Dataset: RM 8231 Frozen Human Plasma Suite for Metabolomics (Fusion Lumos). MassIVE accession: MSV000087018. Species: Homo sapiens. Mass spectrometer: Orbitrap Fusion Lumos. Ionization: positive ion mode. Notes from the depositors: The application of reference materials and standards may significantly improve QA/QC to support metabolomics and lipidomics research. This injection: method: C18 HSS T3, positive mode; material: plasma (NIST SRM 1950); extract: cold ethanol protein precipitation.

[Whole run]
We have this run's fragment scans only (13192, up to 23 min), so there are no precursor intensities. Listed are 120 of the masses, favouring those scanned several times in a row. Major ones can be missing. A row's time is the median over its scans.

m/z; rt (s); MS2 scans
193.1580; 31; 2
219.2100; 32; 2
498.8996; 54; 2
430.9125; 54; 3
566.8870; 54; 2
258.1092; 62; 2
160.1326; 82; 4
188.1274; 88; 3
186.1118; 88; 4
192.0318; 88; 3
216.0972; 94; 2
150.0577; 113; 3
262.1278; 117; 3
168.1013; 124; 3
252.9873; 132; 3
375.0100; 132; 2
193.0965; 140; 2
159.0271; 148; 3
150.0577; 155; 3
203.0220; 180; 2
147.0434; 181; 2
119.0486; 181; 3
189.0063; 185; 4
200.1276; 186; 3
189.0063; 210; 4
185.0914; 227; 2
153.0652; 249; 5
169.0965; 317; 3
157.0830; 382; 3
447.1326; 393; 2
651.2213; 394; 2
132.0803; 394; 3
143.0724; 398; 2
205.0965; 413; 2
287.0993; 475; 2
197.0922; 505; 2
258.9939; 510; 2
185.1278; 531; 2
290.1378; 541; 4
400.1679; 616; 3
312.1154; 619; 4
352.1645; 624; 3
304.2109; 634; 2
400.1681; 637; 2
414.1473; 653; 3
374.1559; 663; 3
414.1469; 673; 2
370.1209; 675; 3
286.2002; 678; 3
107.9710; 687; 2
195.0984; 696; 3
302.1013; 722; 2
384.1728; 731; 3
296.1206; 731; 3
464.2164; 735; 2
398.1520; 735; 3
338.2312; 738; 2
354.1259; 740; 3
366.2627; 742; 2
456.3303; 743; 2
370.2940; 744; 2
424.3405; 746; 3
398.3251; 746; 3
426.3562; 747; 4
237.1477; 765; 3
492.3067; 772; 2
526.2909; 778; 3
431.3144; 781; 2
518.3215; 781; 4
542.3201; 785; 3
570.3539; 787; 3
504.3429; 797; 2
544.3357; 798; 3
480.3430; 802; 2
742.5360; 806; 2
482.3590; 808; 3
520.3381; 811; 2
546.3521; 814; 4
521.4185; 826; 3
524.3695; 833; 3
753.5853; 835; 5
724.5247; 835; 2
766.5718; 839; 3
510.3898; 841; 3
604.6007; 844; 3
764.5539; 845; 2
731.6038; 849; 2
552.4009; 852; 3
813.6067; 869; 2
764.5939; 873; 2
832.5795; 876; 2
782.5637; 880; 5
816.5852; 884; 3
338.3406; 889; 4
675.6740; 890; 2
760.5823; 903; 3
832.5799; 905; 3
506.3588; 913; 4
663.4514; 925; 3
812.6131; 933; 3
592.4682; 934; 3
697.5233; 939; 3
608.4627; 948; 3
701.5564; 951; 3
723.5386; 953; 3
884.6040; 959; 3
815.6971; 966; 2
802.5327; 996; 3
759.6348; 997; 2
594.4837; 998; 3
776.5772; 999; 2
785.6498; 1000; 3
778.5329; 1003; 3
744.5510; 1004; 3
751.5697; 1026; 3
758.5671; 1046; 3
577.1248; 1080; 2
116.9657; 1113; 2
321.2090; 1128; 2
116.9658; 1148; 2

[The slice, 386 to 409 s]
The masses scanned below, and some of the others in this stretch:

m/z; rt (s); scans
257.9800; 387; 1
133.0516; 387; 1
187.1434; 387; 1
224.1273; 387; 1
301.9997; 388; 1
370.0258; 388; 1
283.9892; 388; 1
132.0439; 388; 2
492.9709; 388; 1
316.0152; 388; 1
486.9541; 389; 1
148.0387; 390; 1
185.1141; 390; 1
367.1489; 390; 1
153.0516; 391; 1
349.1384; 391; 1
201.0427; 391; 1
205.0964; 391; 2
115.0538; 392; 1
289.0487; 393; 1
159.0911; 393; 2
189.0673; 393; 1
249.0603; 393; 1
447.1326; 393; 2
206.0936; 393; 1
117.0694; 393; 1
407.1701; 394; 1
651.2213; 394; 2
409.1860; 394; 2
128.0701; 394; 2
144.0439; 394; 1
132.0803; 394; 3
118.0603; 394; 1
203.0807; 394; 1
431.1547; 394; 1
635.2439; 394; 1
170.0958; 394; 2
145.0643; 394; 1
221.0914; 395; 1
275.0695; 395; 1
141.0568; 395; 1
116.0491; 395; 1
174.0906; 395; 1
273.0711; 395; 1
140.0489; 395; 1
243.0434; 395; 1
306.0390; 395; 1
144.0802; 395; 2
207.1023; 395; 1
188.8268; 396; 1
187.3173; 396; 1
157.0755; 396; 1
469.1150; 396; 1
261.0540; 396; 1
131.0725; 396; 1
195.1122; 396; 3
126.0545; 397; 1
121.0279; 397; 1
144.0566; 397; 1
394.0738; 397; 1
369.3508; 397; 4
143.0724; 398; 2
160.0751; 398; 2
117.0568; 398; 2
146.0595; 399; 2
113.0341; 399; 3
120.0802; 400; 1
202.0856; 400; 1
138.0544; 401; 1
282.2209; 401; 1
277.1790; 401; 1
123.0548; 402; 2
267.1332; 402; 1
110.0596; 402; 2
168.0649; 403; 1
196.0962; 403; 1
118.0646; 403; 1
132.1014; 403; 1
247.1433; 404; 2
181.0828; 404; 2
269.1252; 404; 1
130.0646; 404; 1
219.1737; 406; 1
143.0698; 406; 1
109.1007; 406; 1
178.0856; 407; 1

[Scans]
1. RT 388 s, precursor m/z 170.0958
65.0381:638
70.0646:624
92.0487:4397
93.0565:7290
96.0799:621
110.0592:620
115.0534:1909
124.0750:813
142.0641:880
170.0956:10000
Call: Ion formula C12H12N+; adduct and structure open. (p = 1.00).
Peak formulas, by exact mass:
- 170.0956 C12H12N+ (precursor)
- 142.0641 C10H8N+
- 115.0534 C9H7+
- 93.0565 C6H7N+•
- 92.0487 C6H6N+
- 70.0646 C4H8N+
- 65.0381 C5H5+

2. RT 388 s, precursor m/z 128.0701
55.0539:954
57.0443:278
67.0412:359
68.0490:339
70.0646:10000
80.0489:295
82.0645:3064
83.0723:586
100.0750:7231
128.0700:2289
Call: Ion formula C6H10NO2+; adduct and structure open. (p = 0.99).
Peak formulas, by exact mass:
- 128.0700 C6H10NO2+ (precursor)
- 100.0750 C5H10NO+
- 82.0645 C5H8N+
- 70.0646 C4H8N+
- 55.0539 C4H7+

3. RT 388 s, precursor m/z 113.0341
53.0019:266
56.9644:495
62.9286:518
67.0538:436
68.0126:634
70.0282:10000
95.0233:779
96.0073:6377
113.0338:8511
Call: Likely formula C4H4N2O2 ([M+H]+, ion C4H5N2O2+). (p = 0.98). Class: Diazines.
Candidates for C4H4N2O2 [M+H]+, with the chance of each:
- Uracil, O=c1cc[nH]c(=O)[nH]1: 41%
- something else: 59%
Peak formulas, by exact mass:
- 113.0338 C4H5N2O2+ (precursor)
- 96.0073 C4H2NO2+
- 95.0233 C4H3N2O+
- 70.0282 C3H4NO+
- 68.0126 C3H2NO+

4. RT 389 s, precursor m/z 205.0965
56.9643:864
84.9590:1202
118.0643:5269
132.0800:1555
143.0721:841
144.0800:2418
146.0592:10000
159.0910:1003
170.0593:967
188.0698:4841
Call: [M+H]+, C11H12N2O2, NC(Cc1c[nH]c2ccccc12)C(=O)O, Tryptophan [level 2]. Belongs to Organoheterocyclic compounds / Indoles and derivatives.
Peak formulas, by exact mass:
- 188.0698 C11H10NO2+
- 170.0593 C11H8NO+
- 159.0910 C10H11N2+ tryptophan immonium
- 146.0592 C9H8NO+
- 144.0800 C10H10N+
- 132.0800 C9H10N+ (piece *Cc1c[nH]c2ccccc12)
- 118.0643 C8H8N+ (piece *c1c[nH]c2ccccc12)

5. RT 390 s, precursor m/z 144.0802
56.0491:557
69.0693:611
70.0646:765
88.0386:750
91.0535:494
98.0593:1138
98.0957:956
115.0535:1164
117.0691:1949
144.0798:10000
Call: Ion formula C10H10N+; adduct and structure open. May be an in-source fragment. (p = 0.99).
Peak formulas, by exact mass:
- 144.0798 C10H10N+ (precursor)
- 117.0691 C9H9+
- 115.0535 C9H7+
- 91.0535 C7H7+
- 56.0491 C3H6N+

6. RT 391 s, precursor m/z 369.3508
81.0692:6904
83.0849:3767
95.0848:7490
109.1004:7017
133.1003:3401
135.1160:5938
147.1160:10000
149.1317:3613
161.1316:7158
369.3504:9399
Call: Ion formula C27H45+; adduct and structure open. (p = 1.00). Class: Steroids and steroid derivatives.
Peak formulas, by exact mass:
- 369.3504 C27H45+ (precursor)
- 161.1316 C12H17+
- 149.1317 C11H17+
- 147.1160 C11H15+
- 135.1160 C10H15+
- 133.1003 C10H13+
- 109.1004 C8H13+
- 95.0848 C7H11+
- 83.0849 C6H11+
- 81.0692 C6H9+

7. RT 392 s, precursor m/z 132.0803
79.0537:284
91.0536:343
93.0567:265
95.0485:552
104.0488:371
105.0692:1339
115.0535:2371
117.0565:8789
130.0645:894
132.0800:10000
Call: Ion formula C9H10N+; adduct and structure open. May be an in-source fragment. (p = 1.00).
Peak formulas, by exact mass:
- 132.0800 C9H10N+ (precursor)
- 117.0565 C8H7N+•
- 115.0535 C9H7+
- 105.0692 C8H9+
- 104.0488 C7H6N+

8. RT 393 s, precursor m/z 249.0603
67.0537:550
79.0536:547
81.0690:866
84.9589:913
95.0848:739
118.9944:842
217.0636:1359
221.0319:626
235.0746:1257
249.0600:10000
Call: Elutes with scan 4, and the two masses fit one molecule, C11H12N2O2, as [M+H]+ there and [M+2Na-H]+ here. Going by this scan only: Formula: undetermined. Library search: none.

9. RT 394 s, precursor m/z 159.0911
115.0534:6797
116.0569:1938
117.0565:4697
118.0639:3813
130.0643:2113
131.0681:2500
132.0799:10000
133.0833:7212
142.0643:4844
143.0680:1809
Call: Ion formula C10H11N2+; adduct and structure open. (p = 1.00). Class: Indoles and derivatives.
Peak formulas, by exact mass:
- 142.0643 C10H8N+
- 132.0799 C9H10N+
- 130.0643 C9H8N+
- 118.0639 C8H8N+
- 117.0565 C8H7N+•
- 115.0534 C9H7+

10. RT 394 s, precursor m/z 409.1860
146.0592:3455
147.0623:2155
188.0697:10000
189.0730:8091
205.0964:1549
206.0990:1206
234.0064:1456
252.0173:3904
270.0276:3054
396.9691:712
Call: Comes out with scan 4, and the two masses fit one molecule, C11H12N2O2, as [M+H]+ there and [2M+H]+ here. So this ion is probably C22H25N4O4+.
Peak formulas, by exact mass:
- 205.0964 C11H13N2O2+
- 188.0697 C11H10NO2+
- 146.0592 C9H8NO+

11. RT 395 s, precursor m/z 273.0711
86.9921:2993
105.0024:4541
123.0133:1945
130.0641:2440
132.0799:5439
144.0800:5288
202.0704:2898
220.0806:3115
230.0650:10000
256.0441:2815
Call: Mass differences fit NH3 to 256.0441, HNCO to 230.0650. Formula candidates: C10H13N2O7+, score 0.80; C11H17N2O2S2+, score 0.18. Top candidate: [M+H]+ of C10H12N2O7. Assuming C10H13N2O7+: assigned ions: 256.0441 C10H10NO7+, 230.0650 C9H12NO6+, 202.0704 C8H12NO5+, 132.0799 C9H10N+, 130.0641 C9H8N+. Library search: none.

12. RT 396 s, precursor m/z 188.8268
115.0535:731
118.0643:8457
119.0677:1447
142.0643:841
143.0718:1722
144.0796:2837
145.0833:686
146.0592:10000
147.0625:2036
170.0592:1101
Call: Formula: undetermined. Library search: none.

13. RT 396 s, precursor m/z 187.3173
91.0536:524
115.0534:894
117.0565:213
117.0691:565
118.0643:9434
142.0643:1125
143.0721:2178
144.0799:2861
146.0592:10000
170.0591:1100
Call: Formula: undetermined. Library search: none.

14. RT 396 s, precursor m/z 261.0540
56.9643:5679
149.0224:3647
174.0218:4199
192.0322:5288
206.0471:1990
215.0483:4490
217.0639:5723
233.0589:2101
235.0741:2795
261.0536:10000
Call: Likely calcium adduct ion: CaC11H13N2O3+. (p = 0.81)

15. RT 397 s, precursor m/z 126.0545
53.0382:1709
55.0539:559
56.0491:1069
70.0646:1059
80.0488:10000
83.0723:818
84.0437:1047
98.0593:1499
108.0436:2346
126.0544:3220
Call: Likely formula C6H7NO2 ([M+H]+, ion C6H8NO2+). (p = 0.77).
Candidates for C6H7NO2 [M+H]+, with the chance of each:
- 4-Aminocatechol, Nc1ccc(O)c(O)c1: 12%
- 4-iminocyclohexa-1,5-diene-1,3-diol, N=C1C=CC(O)=CC1O: 4%
- 3-aminobenzene-1,2-diol, Nc1cccc(O)c1O: 3%
- something else: 81%
Peak formulas, by exact mass:
- 126.0544 C6H8NO2+ (precursor)
- 108.0436 C6H6NO+
- 98.0593 C5H8NO+
- 84.0437 C4H6NO+
- 80.0488 C5H6N+
- 70.0646 C4H8N+
- 56.0491 C3H6N+
- 55.0539 C4H7+
- 53.0382 C4H5+

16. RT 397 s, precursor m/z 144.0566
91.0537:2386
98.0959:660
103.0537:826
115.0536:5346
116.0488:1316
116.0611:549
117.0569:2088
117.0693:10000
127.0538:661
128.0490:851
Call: By mass alone: 127.0538 C10H7+, 116.0488 C8H6N+, 115.0536 C9H7+, 103.0537 C8H7+, 91.0537 C7H7+. Formula: undetermined. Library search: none.

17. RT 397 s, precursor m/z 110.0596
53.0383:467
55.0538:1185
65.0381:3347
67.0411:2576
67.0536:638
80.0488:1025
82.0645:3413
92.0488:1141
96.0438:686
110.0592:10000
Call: Ion formula C6H8NO+; adduct and structure open. May be an in-source fragment. (p = 1.00).
Peak formulas, by exact mass:
- 110.0592 C6H8NO+ (precursor)
- 96.0438 C5H6NO+
- 92.0488 C6H6N+
- 82.0645 C5H8N+
- 80.0488 C5H6N+
- 67.0536 C5H7+
- 65.0381 C5H5+
- 55.0538 C4H7+
- 53.0383 C4H5+

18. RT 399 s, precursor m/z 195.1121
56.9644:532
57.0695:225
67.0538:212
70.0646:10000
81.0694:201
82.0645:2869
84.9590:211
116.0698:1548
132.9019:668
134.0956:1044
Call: Ion formula C10H15N2O2+; adduct and structure open. (p = 0.98). Class: Carboxylic acids and derivatives.
Candidates, with the chance of each:
- 2-amino-5-pyridin-1-ium-1-ylpentanoic acid, NC(CCC[n+]1ccccc1)C(=O)O as [M]+: 8%
- O=C1C2CCCN2C(=O)C2CCCN12 as [M+H]+: 5%
- something else: 87%
Peak formulas, by exact mass:
- 134.0956 C9H12N+
- 116.0698 C5H10NO2+
- 82.0645 C5H8N+
- 70.0646 C4H8N+

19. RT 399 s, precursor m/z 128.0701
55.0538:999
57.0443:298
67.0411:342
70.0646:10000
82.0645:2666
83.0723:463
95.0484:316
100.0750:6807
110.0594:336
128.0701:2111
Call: Ion formula C6H10NO2+; adduct and structure open. (p = 0.99).
Peak formulas, by exact mass:
- 128.0701 C6H10NO2+ (precursor)
- 100.0750 C5H10NO+
- 82.0645 C5H8N+
- 70.0646 C4H8N+
- 55.0538 C4H7+

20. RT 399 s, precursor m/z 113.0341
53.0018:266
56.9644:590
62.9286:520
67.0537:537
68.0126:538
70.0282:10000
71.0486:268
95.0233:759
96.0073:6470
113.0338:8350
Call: Likely formula C4H4N2O2 ([M+H]+, ion C4H5N2O2+). (p = 0.97). Class: Diazines.
Candidates for C4H4N2O2 [M+H]+, with the chance of each:
- Uracil, O=c1cc[nH]c(=O)[nH]1: 41%
- something else: 59%
Peak formulas, by exact mass:
- 113.0338 C4H5N2O2+ (precursor)
- 96.0073 C4H2NO2+
- 95.0233 C4H3N2O+
- 70.0282 C3H4NO+
- 68.0126 C3H2NO+

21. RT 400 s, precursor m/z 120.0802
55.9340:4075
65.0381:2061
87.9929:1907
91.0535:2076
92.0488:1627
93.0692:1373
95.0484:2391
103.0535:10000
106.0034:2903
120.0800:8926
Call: Ion formula C8H10N+; adduct and structure open. (p = 0.99).
Peak formulas, by exact mass:
- 120.0800 C8H10N+ (precursor)
- 103.0535 C8H7+
- 93.0692 C7H9+
- 92.0488 C6H6N+
- 91.0535 C7H7+
- 65.0381 C5H5+

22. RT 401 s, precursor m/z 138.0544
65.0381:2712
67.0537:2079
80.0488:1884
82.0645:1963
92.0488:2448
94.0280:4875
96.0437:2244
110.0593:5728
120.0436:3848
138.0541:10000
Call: Ion formula C7H8NO2+; adduct and structure open. (p = 1.00).
Peak formulas, by exact mass:
- 138.0541 C7H8NO2+ (precursor)
- 120.0436 C7H6NO+
- 110.0593 C6H8NO+
- 96.0437 C5H6NO+
- 94.0280 C5H4NO+
- 92.0488 C6H6N+
- 82.0645 C5H8N+
- 80.0488 C5H6N+
- 67.0537 C5H7+
- 65.0381 C5H5+

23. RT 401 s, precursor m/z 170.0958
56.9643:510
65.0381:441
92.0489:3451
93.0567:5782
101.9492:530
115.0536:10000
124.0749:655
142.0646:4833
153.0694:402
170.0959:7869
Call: Ion formula C12H12N+; adduct and structure open. (p = 1.00).
Peak formulas, by exact mass:
- 170.0959 C12H12N+ (precursor)
- 153.0694 C12H9+
- 142.0646 C10H8N+
- 115.0536 C9H7+
- 93.0567 C6H7N+•
- 92.0489 C6H6N+
- 65.0381 C5H5+

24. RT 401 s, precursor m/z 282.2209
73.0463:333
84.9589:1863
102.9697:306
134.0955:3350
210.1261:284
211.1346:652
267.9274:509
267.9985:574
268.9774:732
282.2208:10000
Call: Ion formula C20H28N+; adduct and structure open. (p = 0.98). Class: Benzene and substituted derivatives.
Candidates for C20H27N [M+H]+, with the chance of each:
- N-phenyl-4-(2,4,4-trimethylpentan-2-yl)aniline, CC(C)(C)CC(C)(C)c1ccc(Nc2ccccc2)cc1: 15%
- DBDPA, CC(C)(C)c1ccc(Nc2ccc(C(C)(C)C)cc2)cc1: 4%
- something else: 81%
Peak formulas, by exact mass:
- 282.2208 C20H28N+ (precursor)
- 211.1346 C15H17N+•
- 210.1261 C15H16N+
- 134.0955 C9H12N+

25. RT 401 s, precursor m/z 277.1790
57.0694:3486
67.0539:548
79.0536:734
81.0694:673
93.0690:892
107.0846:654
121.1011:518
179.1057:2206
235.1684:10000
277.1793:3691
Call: Ion formula C17H25O3+; adduct and structure open. (p = 1.00).
Peak formulas, by exact mass:
- 277.1793 C17H25O3+ (precursor)
- 235.1684 C15H23O2+
- 179.1057 C11H15O2+
- 121.1011 C9H13+
- 107.0846 C8H11+
- 93.0690 C7H9+
- 81.0694 C6H9+
- 79.0536 C6H7+
- 67.0539 C5H7+
- 57.0694 C4H9+

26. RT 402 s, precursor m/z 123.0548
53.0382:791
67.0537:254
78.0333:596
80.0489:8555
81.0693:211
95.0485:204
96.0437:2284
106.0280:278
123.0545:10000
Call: C6H6N2O, seen as [M+H]+. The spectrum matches Nicotinamide, NC(=O)c1cccnc1 (MSI level 2). Class: Pyridines and derivatives.
Peak formulas, by exact mass:
- 123.0545 C6H7N2O+ (precursor)
- 106.0280 C6H4NO+
- 96.0437 C5H6NO+
- 80.0489 C5H6N+
- 78.0333 C5H4N+
- 53.0382 C4H5+

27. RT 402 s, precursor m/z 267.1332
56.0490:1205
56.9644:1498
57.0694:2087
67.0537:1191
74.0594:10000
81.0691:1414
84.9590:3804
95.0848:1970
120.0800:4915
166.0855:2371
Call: [M+H]+ of C13H18N2O4; probably H-Thr-Phe-OH, CC(O)C(N)C(=O)NC(Cc1ccccc1)C(=O)O or a near isomer. (p = 0.87). Class: Carboxylic acids and derivatives.
Peak formulas, by exact mass:
- 166.0855 C9H12NO2+
- 120.0800 C8H10N+
- 95.0848 C7H11+
- 81.0691 C6H9+
- 74.0594 C3H8NO+
- 67.0537 C5H7+
- 57.0694 C4H9+
- 56.0490 C3H6N+

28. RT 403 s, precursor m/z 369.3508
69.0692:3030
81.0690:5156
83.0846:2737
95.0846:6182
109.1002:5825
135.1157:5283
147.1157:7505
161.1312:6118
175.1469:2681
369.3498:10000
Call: Ion formula C27H45+; adduct and structure open. (p = 1.00). Class: Steroids and steroid derivatives.
Peak formulas, by exact mass:
- 369.3498 C27H45+ (precursor)
- 175.1469 C13H19+
- 161.1312 C12H17+
- 147.1157 C11H15+
- 135.1157 C10H15+
- 109.1002 C8H13+
- 95.0846 C7H11+
- 83.0846 C6H11+
- 81.0690 C6H9+
- 69.0692 C5H9+

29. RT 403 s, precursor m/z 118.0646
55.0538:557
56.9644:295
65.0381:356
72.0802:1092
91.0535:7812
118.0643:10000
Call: Ion formula C8H8N+; adduct and structure open. May be an in-source fragment. (p = 1.00).
Peak formulas, by exact mass:
- 91.0535 C7H7+
- 65.0381 C5H5+

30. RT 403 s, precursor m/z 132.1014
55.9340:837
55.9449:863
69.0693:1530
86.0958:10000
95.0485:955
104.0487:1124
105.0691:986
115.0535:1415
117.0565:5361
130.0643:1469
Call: Ion formula C6H14NO2+; adduct and structure open. (p = 1.00). Class: Carboxylic acids and derivatives. May be an in-source fragment.
Peak formulas, by exact mass:
- 86.0958 C5H12N+
- 69.0693 C5H9+

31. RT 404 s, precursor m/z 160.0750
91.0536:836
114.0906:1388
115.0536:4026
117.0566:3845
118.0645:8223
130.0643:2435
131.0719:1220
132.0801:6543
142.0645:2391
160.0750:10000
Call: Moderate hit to Indole-3-acetaldehyde, c12ccccc1[nH]cc2CC=O; C10H9NO as [M+H]+. The formula is firmer than the structure.
Peak formulas, by exact mass:
- 160.0750 C10H10NO+ (precursor)
- 142.0645 C10H8N+
- 132.0801 C9H10N+
- 131.0719 C9H9N+•
- 130.0643 C9H8N+
- 118.0645 C8H8N+
- 117.0566 C8H7N+•
- 115.0536 C9H7+
- 91.0536 C7H7+

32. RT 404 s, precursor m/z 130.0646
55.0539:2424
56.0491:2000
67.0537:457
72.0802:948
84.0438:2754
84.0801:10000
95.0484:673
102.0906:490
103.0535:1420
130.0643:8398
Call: Ion formula probably C9H8N+. The call may need more than this one scan.

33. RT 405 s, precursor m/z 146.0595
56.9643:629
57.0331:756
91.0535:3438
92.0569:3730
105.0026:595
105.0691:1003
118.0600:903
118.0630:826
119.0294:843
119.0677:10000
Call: Ion formula C9H8NO+; adduct and structure open. May be an in-source fragment. Much of the strong signal is not assigned to this ion.

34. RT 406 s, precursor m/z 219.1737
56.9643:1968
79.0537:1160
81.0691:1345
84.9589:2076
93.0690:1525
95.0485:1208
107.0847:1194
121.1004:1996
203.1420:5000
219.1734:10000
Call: Ion formula C15H23O+; adduct and structure open. (p = 1.00).
Candidates for C15H24O2 [M+H-H2O]+, with the chance of each:
- 3,5-Di-tert-butyl-4-hydroxybenzyl alcohol, CC(C)(C)c1cc(CO)cc(C(C)(C)C)c1O: 28%
- something else: 72%
Peak formulas, by exact mass:
- 219.1734 C15H23O+ (precursor)
- 203.1420 C14H19O+
- 121.1004 C9H13+
- 107.0847 C8H11+
- 95.0485 C6H7O+
- 93.0690 C7H9+
- 81.0691 C6H9+
- 79.0537 C6H7+

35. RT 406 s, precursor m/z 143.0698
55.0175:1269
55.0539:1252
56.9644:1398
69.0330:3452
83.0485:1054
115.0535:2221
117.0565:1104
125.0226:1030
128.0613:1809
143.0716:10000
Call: Likely formula C7H10O3 ([M+H]+, ion C7H11O3+).

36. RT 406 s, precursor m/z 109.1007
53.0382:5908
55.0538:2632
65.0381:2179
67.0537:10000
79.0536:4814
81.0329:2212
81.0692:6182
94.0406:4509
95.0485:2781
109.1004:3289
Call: Ion formula C8H13+; adduct and structure open. (p = 0.99).
Peak formulas, by exact mass:
- 109.1004 C8H13+ (precursor)
- 81.0692 C6H9+
- 79.0536 C6H7+
- 67.0537 C5H7+
- 65.0381 C5H5+
- 55.0538 C4H7+
- 53.0382 C4H5+

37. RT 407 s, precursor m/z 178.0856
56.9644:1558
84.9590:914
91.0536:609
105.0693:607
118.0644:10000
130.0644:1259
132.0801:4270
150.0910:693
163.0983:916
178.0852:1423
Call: Likely formula C10H11NO2 ([M+H]+, ion C10H12NO2+). (p = 0.85).
Peak formulas, by exact mass:
- 178.0852 C10H12NO2+ (precursor)
- 150.0910 C9H12NO+
- 132.0801 C9H10N+
- 130.0644 C9H8N+
- 118.0644 C8H8N+
- 105.0693 C8H9+
- 91.0536 C7H7+

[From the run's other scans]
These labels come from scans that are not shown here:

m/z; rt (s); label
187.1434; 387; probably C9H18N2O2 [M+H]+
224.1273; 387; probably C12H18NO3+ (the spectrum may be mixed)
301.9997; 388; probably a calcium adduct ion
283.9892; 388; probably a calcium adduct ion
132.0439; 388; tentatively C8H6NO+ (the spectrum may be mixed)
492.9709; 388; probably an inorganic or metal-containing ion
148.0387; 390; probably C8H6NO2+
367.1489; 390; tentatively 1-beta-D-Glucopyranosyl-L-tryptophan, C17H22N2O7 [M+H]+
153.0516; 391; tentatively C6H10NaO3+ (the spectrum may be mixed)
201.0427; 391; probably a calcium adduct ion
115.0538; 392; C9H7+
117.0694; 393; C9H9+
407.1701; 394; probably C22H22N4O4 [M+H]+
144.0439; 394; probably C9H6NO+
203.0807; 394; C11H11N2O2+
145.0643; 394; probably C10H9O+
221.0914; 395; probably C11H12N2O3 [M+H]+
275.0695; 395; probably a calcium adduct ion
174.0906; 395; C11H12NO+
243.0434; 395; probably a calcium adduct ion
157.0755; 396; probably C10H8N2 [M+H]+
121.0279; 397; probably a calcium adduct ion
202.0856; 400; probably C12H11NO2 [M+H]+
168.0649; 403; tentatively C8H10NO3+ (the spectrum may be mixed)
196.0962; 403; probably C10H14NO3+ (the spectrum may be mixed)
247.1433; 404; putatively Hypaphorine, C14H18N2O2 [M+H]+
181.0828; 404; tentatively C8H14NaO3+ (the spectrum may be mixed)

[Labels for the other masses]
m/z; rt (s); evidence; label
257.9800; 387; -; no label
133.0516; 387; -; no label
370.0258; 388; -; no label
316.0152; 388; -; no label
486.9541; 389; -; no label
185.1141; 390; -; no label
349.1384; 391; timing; probably [M+H-H2O]+ of the molecule that gives 367.1489 (tentatively 1-beta-D-Glucopyranosyl-L-tryptophan)
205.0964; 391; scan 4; putatively Tryptophan, C11H12N2O2 [M+H]+
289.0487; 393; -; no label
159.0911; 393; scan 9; C10H11N2+
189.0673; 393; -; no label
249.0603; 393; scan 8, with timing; probably [M+2Na-H]+ of the molecule that gives 205.0964 (putatively Tryptophan)
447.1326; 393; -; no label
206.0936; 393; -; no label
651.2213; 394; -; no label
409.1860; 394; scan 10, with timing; probably [2M+H]+ of the molecule that gives 205.0964 (putatively Tryptophan)
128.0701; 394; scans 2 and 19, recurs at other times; C6H10NO2+ (perhaps background, or a peak's tail)
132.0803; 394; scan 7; C9H10N+
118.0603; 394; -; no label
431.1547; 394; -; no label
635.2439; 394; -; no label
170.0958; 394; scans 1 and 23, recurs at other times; C12H12N+ (perhaps background, or a peak's tail)
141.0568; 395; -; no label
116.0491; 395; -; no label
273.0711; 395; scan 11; no label
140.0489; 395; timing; probably [M+H-NH3]+ of the molecule that gives 157.0755 (C10H8N2)
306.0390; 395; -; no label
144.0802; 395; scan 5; C10H10N+
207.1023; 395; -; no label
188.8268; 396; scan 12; no label
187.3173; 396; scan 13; no label
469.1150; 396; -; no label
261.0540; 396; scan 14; probably a calcium adduct ion
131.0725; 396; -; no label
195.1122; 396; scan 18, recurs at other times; C10H15N2O2+ (perhaps background, or a peak's tail)
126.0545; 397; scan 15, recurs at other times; probably C6H7NO2 [M+H]+ (perhaps background, or a peak's tail)
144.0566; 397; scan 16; no label
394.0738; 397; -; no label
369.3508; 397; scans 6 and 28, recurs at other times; C27H45+ (perhaps background, or a peak's tail)
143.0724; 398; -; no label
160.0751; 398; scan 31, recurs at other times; tentatively Indole-3-acetaldehyde or an isomer, C10H9NO [M+H]+ (perhaps background, or a peak's tail)
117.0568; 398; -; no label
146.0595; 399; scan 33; probably C9H8NO+ (the spectrum may be mixed)
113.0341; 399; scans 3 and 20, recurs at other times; probably C4H4N2O2 [M+H]+ (perhaps background, or a peak's tail)
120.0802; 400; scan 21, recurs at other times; C8H10N+ (perhaps background, or a peak's tail)
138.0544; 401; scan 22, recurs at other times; C7H8NO2+ (perhaps background, or a peak's tail)
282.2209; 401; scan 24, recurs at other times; C20H28N+ (perhaps background, or a peak's tail)
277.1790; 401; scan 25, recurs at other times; C17H25O3+ (perhaps background, or a peak's tail)
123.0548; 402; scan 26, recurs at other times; putatively Nicotinamide, C6H6N2O [M+H]+ (perhaps background, or a peak's tail)
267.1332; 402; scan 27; likely H-Thr-Phe-OH or an isomer, C13H18N2O4 [M+H]+
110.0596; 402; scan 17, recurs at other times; C6H8NO+ (perhaps background, or a peak's tail)
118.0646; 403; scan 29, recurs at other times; C8H8N+ (perhaps background, or a peak's tail)
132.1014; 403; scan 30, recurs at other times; C6H14NO2+ (perhaps background, or a peak's tail)
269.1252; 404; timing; probably [M+Na]+ of the molecule that gives 247.1433 (putatively Hypaphorine)
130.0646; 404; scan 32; tentatively C9H8N+
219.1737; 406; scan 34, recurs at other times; C15H23O+ (perhaps background, or a peak's tail)
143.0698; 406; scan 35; probably C7H10O3 [M+H]+
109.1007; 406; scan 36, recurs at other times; C8H13+ (perhaps background, or a peak's tail)
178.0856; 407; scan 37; probably C10H11NO2 [M+H]+

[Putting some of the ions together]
- At 390 s, 2 masses probably come from one molecule, tentatively 1-beta-D-Glucopyranosyl-L-tryptophan (C17H22N2O7): 367.1489 [M+H]+ and 349.1384 [M+H-H2O]+.
- At 391 s, 3 masses probably come from one molecule, putatively Tryptophan (C11H12N2O2): 205.0964 [M+H]+, 249.0603 [M+2Na-H]+ and 409.1860 [2M+H]+.
- At 396 s, 2 masses probably come from one molecule, C10H8N2: 157.0755 [M+H]+ and 140.0489 [M+H-NH3]+.
- At 404 s, 2 masses probably come from one molecule, putatively Hypaphorine (C14H18N2O2): 247.1433 [M+H]+ and 269.1252 [M+Na]+.